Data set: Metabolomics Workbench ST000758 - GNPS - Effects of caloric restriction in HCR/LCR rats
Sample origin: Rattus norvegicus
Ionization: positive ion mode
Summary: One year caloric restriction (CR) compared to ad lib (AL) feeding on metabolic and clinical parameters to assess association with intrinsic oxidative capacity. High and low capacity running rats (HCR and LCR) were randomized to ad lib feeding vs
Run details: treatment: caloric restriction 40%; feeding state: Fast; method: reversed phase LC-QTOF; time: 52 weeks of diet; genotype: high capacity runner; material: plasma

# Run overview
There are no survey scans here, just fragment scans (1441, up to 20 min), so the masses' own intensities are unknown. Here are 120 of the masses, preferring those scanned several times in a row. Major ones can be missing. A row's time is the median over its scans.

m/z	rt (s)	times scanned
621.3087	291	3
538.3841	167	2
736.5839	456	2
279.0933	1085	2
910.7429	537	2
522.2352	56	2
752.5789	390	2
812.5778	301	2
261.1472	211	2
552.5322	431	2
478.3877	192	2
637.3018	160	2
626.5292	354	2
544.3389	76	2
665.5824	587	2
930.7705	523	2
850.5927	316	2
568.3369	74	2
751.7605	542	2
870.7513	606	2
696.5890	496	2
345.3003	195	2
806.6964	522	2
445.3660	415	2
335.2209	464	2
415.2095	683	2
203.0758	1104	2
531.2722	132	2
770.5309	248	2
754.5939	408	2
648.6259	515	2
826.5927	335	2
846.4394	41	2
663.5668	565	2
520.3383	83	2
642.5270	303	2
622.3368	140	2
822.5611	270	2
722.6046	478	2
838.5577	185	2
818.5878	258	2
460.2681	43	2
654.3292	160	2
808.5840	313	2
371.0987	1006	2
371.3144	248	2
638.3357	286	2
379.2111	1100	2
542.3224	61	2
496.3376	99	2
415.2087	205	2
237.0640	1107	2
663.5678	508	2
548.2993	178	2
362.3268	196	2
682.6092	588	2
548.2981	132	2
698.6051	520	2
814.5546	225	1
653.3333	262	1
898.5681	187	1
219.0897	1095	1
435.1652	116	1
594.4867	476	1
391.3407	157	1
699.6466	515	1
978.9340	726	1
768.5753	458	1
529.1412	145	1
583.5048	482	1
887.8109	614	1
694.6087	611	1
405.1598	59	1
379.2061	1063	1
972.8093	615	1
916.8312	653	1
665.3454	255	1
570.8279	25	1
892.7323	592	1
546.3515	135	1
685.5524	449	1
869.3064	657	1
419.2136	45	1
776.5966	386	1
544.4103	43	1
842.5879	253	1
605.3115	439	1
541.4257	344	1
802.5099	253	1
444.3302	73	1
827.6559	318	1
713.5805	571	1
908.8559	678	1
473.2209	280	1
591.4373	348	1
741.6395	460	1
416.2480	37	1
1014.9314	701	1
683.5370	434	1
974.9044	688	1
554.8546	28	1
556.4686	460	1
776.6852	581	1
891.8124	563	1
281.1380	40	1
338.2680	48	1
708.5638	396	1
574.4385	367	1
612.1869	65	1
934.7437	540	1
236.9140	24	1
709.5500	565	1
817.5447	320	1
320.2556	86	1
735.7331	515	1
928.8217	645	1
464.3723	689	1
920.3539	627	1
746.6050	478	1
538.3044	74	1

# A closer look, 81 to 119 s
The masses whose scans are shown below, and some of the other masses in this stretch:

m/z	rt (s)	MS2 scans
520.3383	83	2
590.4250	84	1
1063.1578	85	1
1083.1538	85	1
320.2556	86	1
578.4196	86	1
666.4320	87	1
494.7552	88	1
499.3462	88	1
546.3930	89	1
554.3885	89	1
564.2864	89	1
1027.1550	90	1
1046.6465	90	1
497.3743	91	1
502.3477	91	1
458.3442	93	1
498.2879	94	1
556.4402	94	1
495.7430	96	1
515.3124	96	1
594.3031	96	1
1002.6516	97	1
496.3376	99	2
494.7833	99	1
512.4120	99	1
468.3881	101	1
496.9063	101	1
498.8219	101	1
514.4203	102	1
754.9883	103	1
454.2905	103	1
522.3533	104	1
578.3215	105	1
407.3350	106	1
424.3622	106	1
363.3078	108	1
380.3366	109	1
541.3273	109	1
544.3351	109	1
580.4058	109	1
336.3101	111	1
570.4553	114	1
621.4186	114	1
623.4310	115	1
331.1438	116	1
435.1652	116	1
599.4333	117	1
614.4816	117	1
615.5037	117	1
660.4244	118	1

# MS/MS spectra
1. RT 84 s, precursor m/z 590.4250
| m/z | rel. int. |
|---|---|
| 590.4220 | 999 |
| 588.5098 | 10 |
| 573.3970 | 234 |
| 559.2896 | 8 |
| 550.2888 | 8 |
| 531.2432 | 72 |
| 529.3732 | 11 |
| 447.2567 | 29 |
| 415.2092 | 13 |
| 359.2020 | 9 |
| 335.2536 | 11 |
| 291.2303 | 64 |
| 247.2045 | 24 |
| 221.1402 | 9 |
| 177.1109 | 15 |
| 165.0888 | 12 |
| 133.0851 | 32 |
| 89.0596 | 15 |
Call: [M+NH4]+ of C31H56O9; a weak lead is CCCCCCCCCc1ccc(OCCOCCOCCOCCOCCOCCOCCOCCO)cc1 or something close to it. Estimated probability 0.52.
Annotated peaks: m/z 247.2045 C17H27O+; m/z 291.2303 C19H31O2+; m/z 447.2567 C22H39O9+; m/z 529.3732 C29H53O8+; m/z 573.3970 C31H57O9+; m/z 590.4220 precursor
Chance of each structure for C31H56O9 [M+NH4]+: CCCCCCCCCc1ccc(OCCOCCOCCOCCOCCOCCOCCOCCO)cc1: 43%; CCCCCCC(C)(C)c1ccc(OCCOCCOCCOCCOCCOCCOCCOCCO)cc1: 11%; CCCCC(CCCC)c1ccc(OCCOCCOCCOCCOCCOCCOCCOCCO)cc1: 4%; CCC(C)CCC(CC)c1ccc(OCCOCCOCCOCCOCCOCCOCCOCCO)cc1: 4%; not listed: 38%

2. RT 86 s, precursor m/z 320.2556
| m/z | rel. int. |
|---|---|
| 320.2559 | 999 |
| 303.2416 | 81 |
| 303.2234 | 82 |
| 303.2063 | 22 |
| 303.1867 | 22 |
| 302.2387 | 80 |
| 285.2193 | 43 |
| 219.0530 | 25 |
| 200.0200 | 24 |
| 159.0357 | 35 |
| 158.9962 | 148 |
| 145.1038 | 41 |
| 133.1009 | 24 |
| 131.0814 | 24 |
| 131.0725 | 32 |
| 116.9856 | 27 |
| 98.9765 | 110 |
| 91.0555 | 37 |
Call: Neutral losses: H2O + NH3 to 285.2193. Fragments with one fitting formula: 91.0555 C7H7+. Possible markers: 91.0555 (benzyl or tropylium).

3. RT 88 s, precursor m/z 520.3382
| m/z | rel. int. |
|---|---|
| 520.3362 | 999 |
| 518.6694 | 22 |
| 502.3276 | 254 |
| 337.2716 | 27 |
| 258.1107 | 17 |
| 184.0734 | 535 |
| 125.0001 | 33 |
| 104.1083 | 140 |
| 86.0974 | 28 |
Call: Level 3: LPC 18:2 | C26H50NO7P | [M+H]+.
Annotated peaks: m/z 86.0974 C5H12N+; m/z 104.1083 C5H14NO+; m/z 125.0001 C2H6O4P+; m/z 184.0734 C5H15NO4P+; m/z 337.2716 C21H37O3+; m/z 502.3276 C26H49NO6P+; m/z 520.3362 precursor

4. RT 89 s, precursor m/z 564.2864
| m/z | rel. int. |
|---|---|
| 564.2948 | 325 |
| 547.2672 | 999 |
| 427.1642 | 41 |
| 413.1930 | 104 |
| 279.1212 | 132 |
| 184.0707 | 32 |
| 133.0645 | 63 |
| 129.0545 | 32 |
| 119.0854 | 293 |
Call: Ion formula probably C33H42NO7+. Estimated probability 0.57.
Annotated peaks: m/z 119.0854 C9H11+; m/z 133.0645 C9H9O+; m/z 279.1212 C15H19O5+; m/z 413.1930 C24H29O6+; m/z 547.2672 C33H39O7+; m/z 564.2948 precursor

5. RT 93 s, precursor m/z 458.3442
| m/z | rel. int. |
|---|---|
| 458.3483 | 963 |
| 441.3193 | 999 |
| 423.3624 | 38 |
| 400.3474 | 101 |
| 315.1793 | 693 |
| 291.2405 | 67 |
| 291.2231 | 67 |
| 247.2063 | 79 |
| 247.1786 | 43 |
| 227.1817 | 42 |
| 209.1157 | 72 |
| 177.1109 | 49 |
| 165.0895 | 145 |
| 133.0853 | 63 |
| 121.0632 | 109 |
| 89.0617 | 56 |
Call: Ion C25H48NO6+, likely [M+NH4]+ of C25H44O6; structure open. Estimated probability 0.97. Class: Benzene and substituted derivatives.
Annotated peaks: m/z 209.1157 C12H17O3+; m/z 227.1817 C17H23+; m/z 247.2063 C17H27O+; m/z 315.1793 C16H27O6+; m/z 441.3193 C25H45O6+; m/z 458.3483 precursor
Chance of each structure for C25H44O6 [M+NH4]+: CCCCCCC(C)(C)c1ccc(OCCOCCOCCOCCOCCO)cc1: 50%; CCCCCCCCCc1ccc(OCCOCCOCCOCCOCCO)cc1: 6%; CCC(C)CCC(CC)c1ccc(OCCOCCOCCOCCOCCO)cc1: 4%; CCCCCC(C)(CC)c1ccc(OCCOCCOCCOCCOCCO)cc1: 4%; not listed: 36%

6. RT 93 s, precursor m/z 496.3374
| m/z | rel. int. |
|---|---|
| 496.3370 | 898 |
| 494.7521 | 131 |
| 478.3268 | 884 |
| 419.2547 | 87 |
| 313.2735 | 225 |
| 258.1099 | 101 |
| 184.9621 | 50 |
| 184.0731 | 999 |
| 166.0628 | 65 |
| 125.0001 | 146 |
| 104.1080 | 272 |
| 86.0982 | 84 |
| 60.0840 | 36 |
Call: LPC 16:0, C24H50NO7P, [M+H]+; lysophosphatidylcholine by its class-specific fragments. Branching and the place of the chain on the backbone are not determined.
Annotated peaks: m/z 104.1080 C5H14NO+; m/z 125.0001 C2H6O4P+; m/z 166.0628 C5H13NO3P+; m/z 184.0731 C5H15NO4P+; m/z 258.1099 C8H21NO6P+; m/z 313.2735 C19H37O3+; m/z 419.2547 C21H40O6P+; m/z 478.3268 C24H49NO6P+; m/z 496.3370 precursor

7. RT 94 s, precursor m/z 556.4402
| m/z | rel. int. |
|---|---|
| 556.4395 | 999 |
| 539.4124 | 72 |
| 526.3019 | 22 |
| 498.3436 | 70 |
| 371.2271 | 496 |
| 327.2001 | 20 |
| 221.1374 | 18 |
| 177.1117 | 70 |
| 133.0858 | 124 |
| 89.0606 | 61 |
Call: [M+NH4]+ of C28H58O9; probably Octaethylene glycol monododecyl ether, CCCCCCCCCCCCOCCOCCOCCOCCOCCOCCOCCOCCO or a near isomer. Estimated probability 0.71. Class: Organooxygen compounds.
Annotated peaks: m/z 89.0606 C4H9O2+; m/z 133.0858 C6H13O3+; m/z 177.1117 C8H17O4+; m/z 327.2001 C14H31O8+; m/z 371.2271 C16H35O9+; m/z 539.4124 C28H59O9+; m/z 556.4395 precursor

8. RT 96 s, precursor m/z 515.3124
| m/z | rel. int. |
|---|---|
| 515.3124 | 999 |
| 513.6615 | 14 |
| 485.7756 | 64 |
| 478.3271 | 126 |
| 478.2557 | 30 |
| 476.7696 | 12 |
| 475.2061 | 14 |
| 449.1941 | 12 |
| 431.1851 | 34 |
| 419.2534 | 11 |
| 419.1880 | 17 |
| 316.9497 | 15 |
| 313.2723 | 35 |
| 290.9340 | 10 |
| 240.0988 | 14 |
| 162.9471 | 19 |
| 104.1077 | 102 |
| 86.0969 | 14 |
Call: Fragments with one fitting formula: 104.1077 C5H14NO+, 86.0969 C5H12N+. Possible markers: 104.1077 (choline).

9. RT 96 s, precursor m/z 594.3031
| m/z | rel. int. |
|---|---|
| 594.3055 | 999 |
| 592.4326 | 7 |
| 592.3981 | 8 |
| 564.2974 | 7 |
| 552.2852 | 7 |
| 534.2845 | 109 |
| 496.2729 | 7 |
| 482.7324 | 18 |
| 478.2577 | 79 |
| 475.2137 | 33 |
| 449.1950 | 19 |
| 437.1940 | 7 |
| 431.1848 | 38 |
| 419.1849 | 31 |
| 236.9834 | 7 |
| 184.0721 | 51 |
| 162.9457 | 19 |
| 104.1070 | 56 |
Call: Candidate ion formulas, none certain: C29H49NNaO8S+ 0.11. Neutral losses: C2H4O2 to 534.2845. Fragments with one fitting formula: 104.1070 C5H14NO+. Possible markers: 104.1070 (choline).

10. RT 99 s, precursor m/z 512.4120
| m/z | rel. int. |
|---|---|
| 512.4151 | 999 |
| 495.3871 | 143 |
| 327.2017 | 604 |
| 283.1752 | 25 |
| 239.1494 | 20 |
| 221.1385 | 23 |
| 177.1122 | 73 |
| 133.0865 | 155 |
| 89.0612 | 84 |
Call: Ion C26H58NO8+, likely [M+NH4]+ of C26H54O8; structure open. Estimated probability 0.97.
Annotated peaks: m/z 89.0612 C4H9O2+; m/z 133.0865 C6H13O3+; m/z 177.1122 C8H17O4+; m/z 283.1752 C12H27O7+; m/z 327.2017 C14H31O8+; m/z 495.3871 C26H55O8+; m/z 512.4151 precursor
Chance of each structure for C26H54O8 [M+NH4]+: Dodecylheptaglycol, CCCCCCCCCCCCOCCOCCOCCOCCOCCOCCOCCO: 18%; CCCCCCCCCCC(C)OCCOCCOCCOCCOCCOCCOCCO (in silico): 7%; CCCCCCCC(CCCC)OCCOCCOCCOCCOCCOCCOCCO: 6%; not listed: 69%

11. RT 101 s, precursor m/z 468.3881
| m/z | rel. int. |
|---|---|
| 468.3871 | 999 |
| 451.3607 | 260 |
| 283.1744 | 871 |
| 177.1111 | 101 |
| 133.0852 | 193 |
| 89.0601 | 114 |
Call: [M+NH4]+ of C24H50O7; a weak lead is Hexaethylene glycol monododecyl ether, CCCCCCCCCCCCOCCOCCOCCOCCOCCOCCO or something close to it. Estimated probability 0.51.
Annotated peaks: m/z 283.1744 C12H27O7+; m/z 451.3607 C24H51O7+; m/z 468.3871 precursor
Chance of each structure for C24H50O7 [M+NH4]+: Hexaethylene glycol monododecyl ether, CCCCCCCCCCCCOCCOCCOCCOCCOCCOCCO: 27%; CCCCCCCCCCC(C)OCCOCCOCCOCCOCCOCCO (in silico): 4%; CCCCCCCC(CCCC)OCCOCCOCCOCCOCCOCCO: 3%; not listed: 66%

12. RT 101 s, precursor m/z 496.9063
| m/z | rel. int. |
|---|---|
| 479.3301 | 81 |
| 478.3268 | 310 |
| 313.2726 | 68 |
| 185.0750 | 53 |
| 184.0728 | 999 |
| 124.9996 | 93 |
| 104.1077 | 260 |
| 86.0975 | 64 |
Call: Fragments with one fitting formula: 104.1077 C5H14NO+, 86.0975 C5H12N+. Possible markers: 104.1077 (choline).

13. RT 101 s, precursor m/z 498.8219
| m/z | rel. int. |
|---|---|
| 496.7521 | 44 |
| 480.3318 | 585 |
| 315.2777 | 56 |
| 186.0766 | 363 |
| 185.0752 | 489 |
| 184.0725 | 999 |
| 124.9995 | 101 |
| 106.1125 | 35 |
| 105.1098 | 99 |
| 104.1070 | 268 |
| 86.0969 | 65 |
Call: Fragments with one fitting formula: 104.1070 C5H14NO+, 86.0969 C5H12N+. Possible markers: 104.1070 (choline).

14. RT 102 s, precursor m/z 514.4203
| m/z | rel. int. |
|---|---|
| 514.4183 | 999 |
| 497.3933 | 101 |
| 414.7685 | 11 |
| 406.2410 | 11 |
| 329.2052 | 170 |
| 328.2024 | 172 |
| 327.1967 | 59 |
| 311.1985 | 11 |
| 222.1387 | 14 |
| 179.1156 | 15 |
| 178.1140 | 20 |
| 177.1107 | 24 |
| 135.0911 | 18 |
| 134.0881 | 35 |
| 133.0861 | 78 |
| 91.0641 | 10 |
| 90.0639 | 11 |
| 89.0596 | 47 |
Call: Ion formula probably C26H58NO8+. What was isolated is the M+2 isotope of that ion.

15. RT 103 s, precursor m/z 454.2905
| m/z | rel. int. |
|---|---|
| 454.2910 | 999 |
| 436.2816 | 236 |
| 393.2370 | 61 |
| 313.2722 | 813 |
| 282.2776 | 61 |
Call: LPE 16:0, C21H44NO7P, [M+H]+; lysophosphatidylethanolamine by its class-specific fragments.
Annotated peaks: m/z 282.2776 C18H36NO+; m/z 313.2722 C19H37O3+; m/z 436.2816 C21H43NO6P+; m/z 454.2910 precursor

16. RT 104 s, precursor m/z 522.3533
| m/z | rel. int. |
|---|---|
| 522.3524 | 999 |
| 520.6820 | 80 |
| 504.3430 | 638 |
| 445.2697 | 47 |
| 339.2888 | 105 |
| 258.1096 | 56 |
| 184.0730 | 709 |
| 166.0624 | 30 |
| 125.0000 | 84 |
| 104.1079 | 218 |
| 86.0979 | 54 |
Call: LPC 18:1, C26H52NO7P, [M+H]+; lysophosphatidylcholine by its class-specific fragments.
Annotated peaks: m/z 86.0979 C5H12N+; m/z 104.1079 C5H14NO+; m/z 125.0000 C2H6O4P+; m/z 166.0624 C5H13NO3P+; m/z 184.0730 C5H15NO4P+; m/z 258.1096 C8H21NO6P+; m/z 339.2888 C21H39O3+; m/z 445.2697 C23H42O6P+; m/z 504.3430 C26H51NO6P+; m/z 522.3524 precursor

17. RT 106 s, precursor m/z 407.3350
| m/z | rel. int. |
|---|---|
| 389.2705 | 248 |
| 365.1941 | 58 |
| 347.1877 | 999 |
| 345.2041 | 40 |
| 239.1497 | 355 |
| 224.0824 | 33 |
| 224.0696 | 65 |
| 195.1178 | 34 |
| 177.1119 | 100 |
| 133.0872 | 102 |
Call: Ion C22H47O6+, likely [M+H]+ of C22H46O6; structure open. Some main peaks are unassigned, so the spectrum may be mixed.

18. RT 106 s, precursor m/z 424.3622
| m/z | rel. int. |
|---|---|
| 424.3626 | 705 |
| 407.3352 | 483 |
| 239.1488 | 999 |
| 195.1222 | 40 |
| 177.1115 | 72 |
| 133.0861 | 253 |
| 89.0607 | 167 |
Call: Elutes with scan 17, and together they fit one molecule, C22H46O6, as [M+H]+ there and [M+NH4]+ here. [M+NH4]+ of C22H46O6; probably Laureth-5, CCCCCCCCCCCCOCCOCCOCCOCCOCCO or a near isomer. Estimated probability 0.78.
Annotated peaks: m/z 195.1222 C8H19O5+; m/z 239.1488 C10H23O6+; m/z 407.3352 C22H47O6+; m/z 424.3626 precursor

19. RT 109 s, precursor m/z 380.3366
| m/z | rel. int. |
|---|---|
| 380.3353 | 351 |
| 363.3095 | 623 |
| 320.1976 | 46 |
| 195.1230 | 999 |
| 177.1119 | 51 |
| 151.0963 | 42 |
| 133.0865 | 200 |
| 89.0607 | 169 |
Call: [M+NH4]+ of C20H42O5; probably 3,6,9,12-Tetraoxatetracosan-1-ol, CCCCCCCCCCCCOCCOCCOCCOCCO or a near isomer. Estimated probability 0.79.
Annotated peaks: m/z 151.0963 C6H15O4+; m/z 195.1230 C8H19O5+; m/z 363.3095 C20H43O5+; m/z 380.3353 precursor

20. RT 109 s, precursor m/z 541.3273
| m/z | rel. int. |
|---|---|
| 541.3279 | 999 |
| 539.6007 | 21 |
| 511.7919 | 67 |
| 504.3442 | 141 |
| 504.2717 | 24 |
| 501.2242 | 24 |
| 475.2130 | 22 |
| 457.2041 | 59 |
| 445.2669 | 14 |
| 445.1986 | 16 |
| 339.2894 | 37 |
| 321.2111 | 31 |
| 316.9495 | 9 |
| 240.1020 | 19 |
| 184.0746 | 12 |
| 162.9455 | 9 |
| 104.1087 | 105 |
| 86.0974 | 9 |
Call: Fragments with one fitting formula: 104.1087 C5H14NO+, 86.0974 C5H12N+. Possible markers: 104.1087 (choline).

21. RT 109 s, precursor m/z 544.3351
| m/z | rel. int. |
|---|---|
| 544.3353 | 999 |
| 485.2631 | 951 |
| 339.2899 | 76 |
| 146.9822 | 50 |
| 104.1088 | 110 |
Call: Comes out with scan 16, and together they fit one molecule, C26H52NO7P, as [M+H]+ there and [M+Na]+ here. A weak lead: LPC 18:1, C26H52NO7P, [M+Na]+. This ion alone may not settle the call. Estimated probability 0.50.
Annotated peaks: m/z 146.9822 C2H5NaO4P+; m/z 485.2631 C23H43NaO7P+; m/z 544.3353 precursor

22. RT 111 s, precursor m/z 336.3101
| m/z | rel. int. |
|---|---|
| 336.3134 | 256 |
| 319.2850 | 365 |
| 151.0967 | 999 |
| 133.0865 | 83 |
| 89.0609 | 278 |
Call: [M+NH4]+ of C18H38O4; probably Triethylene Glycol Monododecyl Ether, CCCCCCCCCCCCOCCOCCOCCO or a near isomer. Estimated probability 0.80.
Annotated peaks: m/z 151.0967 C6H15O4+; m/z 319.2850 C18H39O4+; m/z 336.3134 precursor

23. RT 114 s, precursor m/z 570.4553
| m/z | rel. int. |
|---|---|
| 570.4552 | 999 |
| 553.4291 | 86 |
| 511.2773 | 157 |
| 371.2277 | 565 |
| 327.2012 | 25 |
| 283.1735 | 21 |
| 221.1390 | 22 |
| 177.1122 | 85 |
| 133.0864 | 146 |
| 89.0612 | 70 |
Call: Ion C29H64NO9+, likely [M+NH4]+ of C29H60O9; structure open. Estimated probability 0.96. Class: Organooxygen compounds.
Annotated peaks: m/z 89.0612 C4H9O2+; m/z 133.0864 C6H13O3+; m/z 177.1122 C8H17O4+; m/z 327.2012 C14H31O8+; m/z 371.2277 C16H35O9+; m/z 553.4291 C29H61O9+; m/z 570.4552 precursor
Chance of each structure for C29H60O9 [M+NH4]+: CCCCCCCCCCCC(C)OCCOCCOCCOCCOCCOCCOCCOCCO: 23%; CCCCCCCCCCCCCOCCOCCOCCOCCOCCOCCOCCOCCO: 6%; CCCCCCC(CCCCCC)OCCOCCOCCOCCOCCOCCOCCOCCO (in silico): 3%; not listed: 68%

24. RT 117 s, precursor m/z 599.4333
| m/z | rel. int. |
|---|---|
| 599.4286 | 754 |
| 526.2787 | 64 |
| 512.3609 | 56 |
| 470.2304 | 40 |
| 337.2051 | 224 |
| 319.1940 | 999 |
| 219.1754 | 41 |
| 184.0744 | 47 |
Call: Candidate ion formulas, none certain: C38H55N4O2+ 0.12.

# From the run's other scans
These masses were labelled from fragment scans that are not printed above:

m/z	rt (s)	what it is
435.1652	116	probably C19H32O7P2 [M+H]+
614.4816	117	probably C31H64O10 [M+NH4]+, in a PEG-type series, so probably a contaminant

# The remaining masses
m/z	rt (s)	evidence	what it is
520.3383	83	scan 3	LPC 18:2, C26H50NO7P [M+H]+
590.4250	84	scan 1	tentatively CCCCCCCCCc1ccc(OCCOCCOCCOCCOCCOCCOCCOCCO)cc1 or an isomer, C31H56O9 [M+NH4]+, usually a lab contaminant
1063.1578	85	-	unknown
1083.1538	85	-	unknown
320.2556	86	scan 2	unknown
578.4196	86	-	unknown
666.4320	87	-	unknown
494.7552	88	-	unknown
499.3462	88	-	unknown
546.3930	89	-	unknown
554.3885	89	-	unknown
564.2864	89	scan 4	tentatively C33H42NO7+
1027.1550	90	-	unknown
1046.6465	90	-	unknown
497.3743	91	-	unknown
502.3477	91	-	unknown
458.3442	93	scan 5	probably C25H44O6 [M+NH4]+
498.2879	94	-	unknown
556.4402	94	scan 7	likely Octaethylene glycol monododecyl ether or an isomer, C28H58O9 [M+NH4]+, usually a lab contaminant
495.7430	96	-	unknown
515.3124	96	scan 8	unknown
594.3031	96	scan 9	unknown
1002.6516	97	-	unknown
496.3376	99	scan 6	LPC 16:0, C24H50NO7P [M+H]+
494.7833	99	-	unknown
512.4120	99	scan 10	probably C26H54O8 [M+NH4]+, in a PEG-type series, so probably a contaminant
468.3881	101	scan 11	tentatively Hexaethylene glycol monododecyl ether or an isomer, C24H50O7 [M+NH4]+, usually a lab contaminant
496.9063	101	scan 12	unknown
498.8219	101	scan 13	unknown
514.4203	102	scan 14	perhaps an isotope peak of C26H58NO8+
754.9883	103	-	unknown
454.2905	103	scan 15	LPE 16:0, C21H44NO7P [M+H]+
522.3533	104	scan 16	LPC 18:1, C26H52NO7P [M+H]+
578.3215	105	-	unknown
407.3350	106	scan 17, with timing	probably [M+H]+ of the molecule that gives 424.3622 (likely Laureth-5 or an isomer), usually a lab contaminant
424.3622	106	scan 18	likely Laureth-5 or an isomer, C22H46O6 [M+NH4]+, usually a lab contaminant
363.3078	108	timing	probably [M+H]+ of the molecule that gives 380.3366 (likely 3,6,9,12-Tetraoxatetracosan-1-ol or an isomer), usually a lab contaminant
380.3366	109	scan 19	likely 3,6,9,12-Tetraoxatetracosan-1-ol or an isomer, C20H42O5 [M+NH4]+, usually a lab contaminant
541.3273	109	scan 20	unknown
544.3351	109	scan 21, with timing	probably [M+Na]+ of the molecule that gives 522.3533 (LPC 18:1)
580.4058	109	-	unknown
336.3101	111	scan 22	likely Triethylene Glycol Monododecyl Ether or an isomer, C18H38O4 [M+NH4]+, usually a lab contaminant
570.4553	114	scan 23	probably C29H60O9 [M+NH4]+, in a PEG-type series, so probably a contaminant
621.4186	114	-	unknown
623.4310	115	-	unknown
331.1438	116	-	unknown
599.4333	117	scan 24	unknown
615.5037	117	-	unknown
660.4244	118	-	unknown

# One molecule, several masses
- At 104 s, 2 masses probably come from one molecule, LPC 18:1 (C26H52NO7P): 522.3533 [M+H]+ and 544.3351 [M+Na]+.
- At 106 s, 2 masses probably come from one molecule, likely Laureth-5 or an isomer (C22H46O6), usually a lab contaminant: 424.3622 [M+NH4]+ and 407.3350 [M+H]+.
- At 109 s, 2 masses probably come from one molecule, likely 3,6,9,12-Tetraoxatetracosan-1-ol or an isomer (C20H42O5), usually a lab contaminant: 380.3366 [M+NH4]+ and 363.3078 [M+H]+.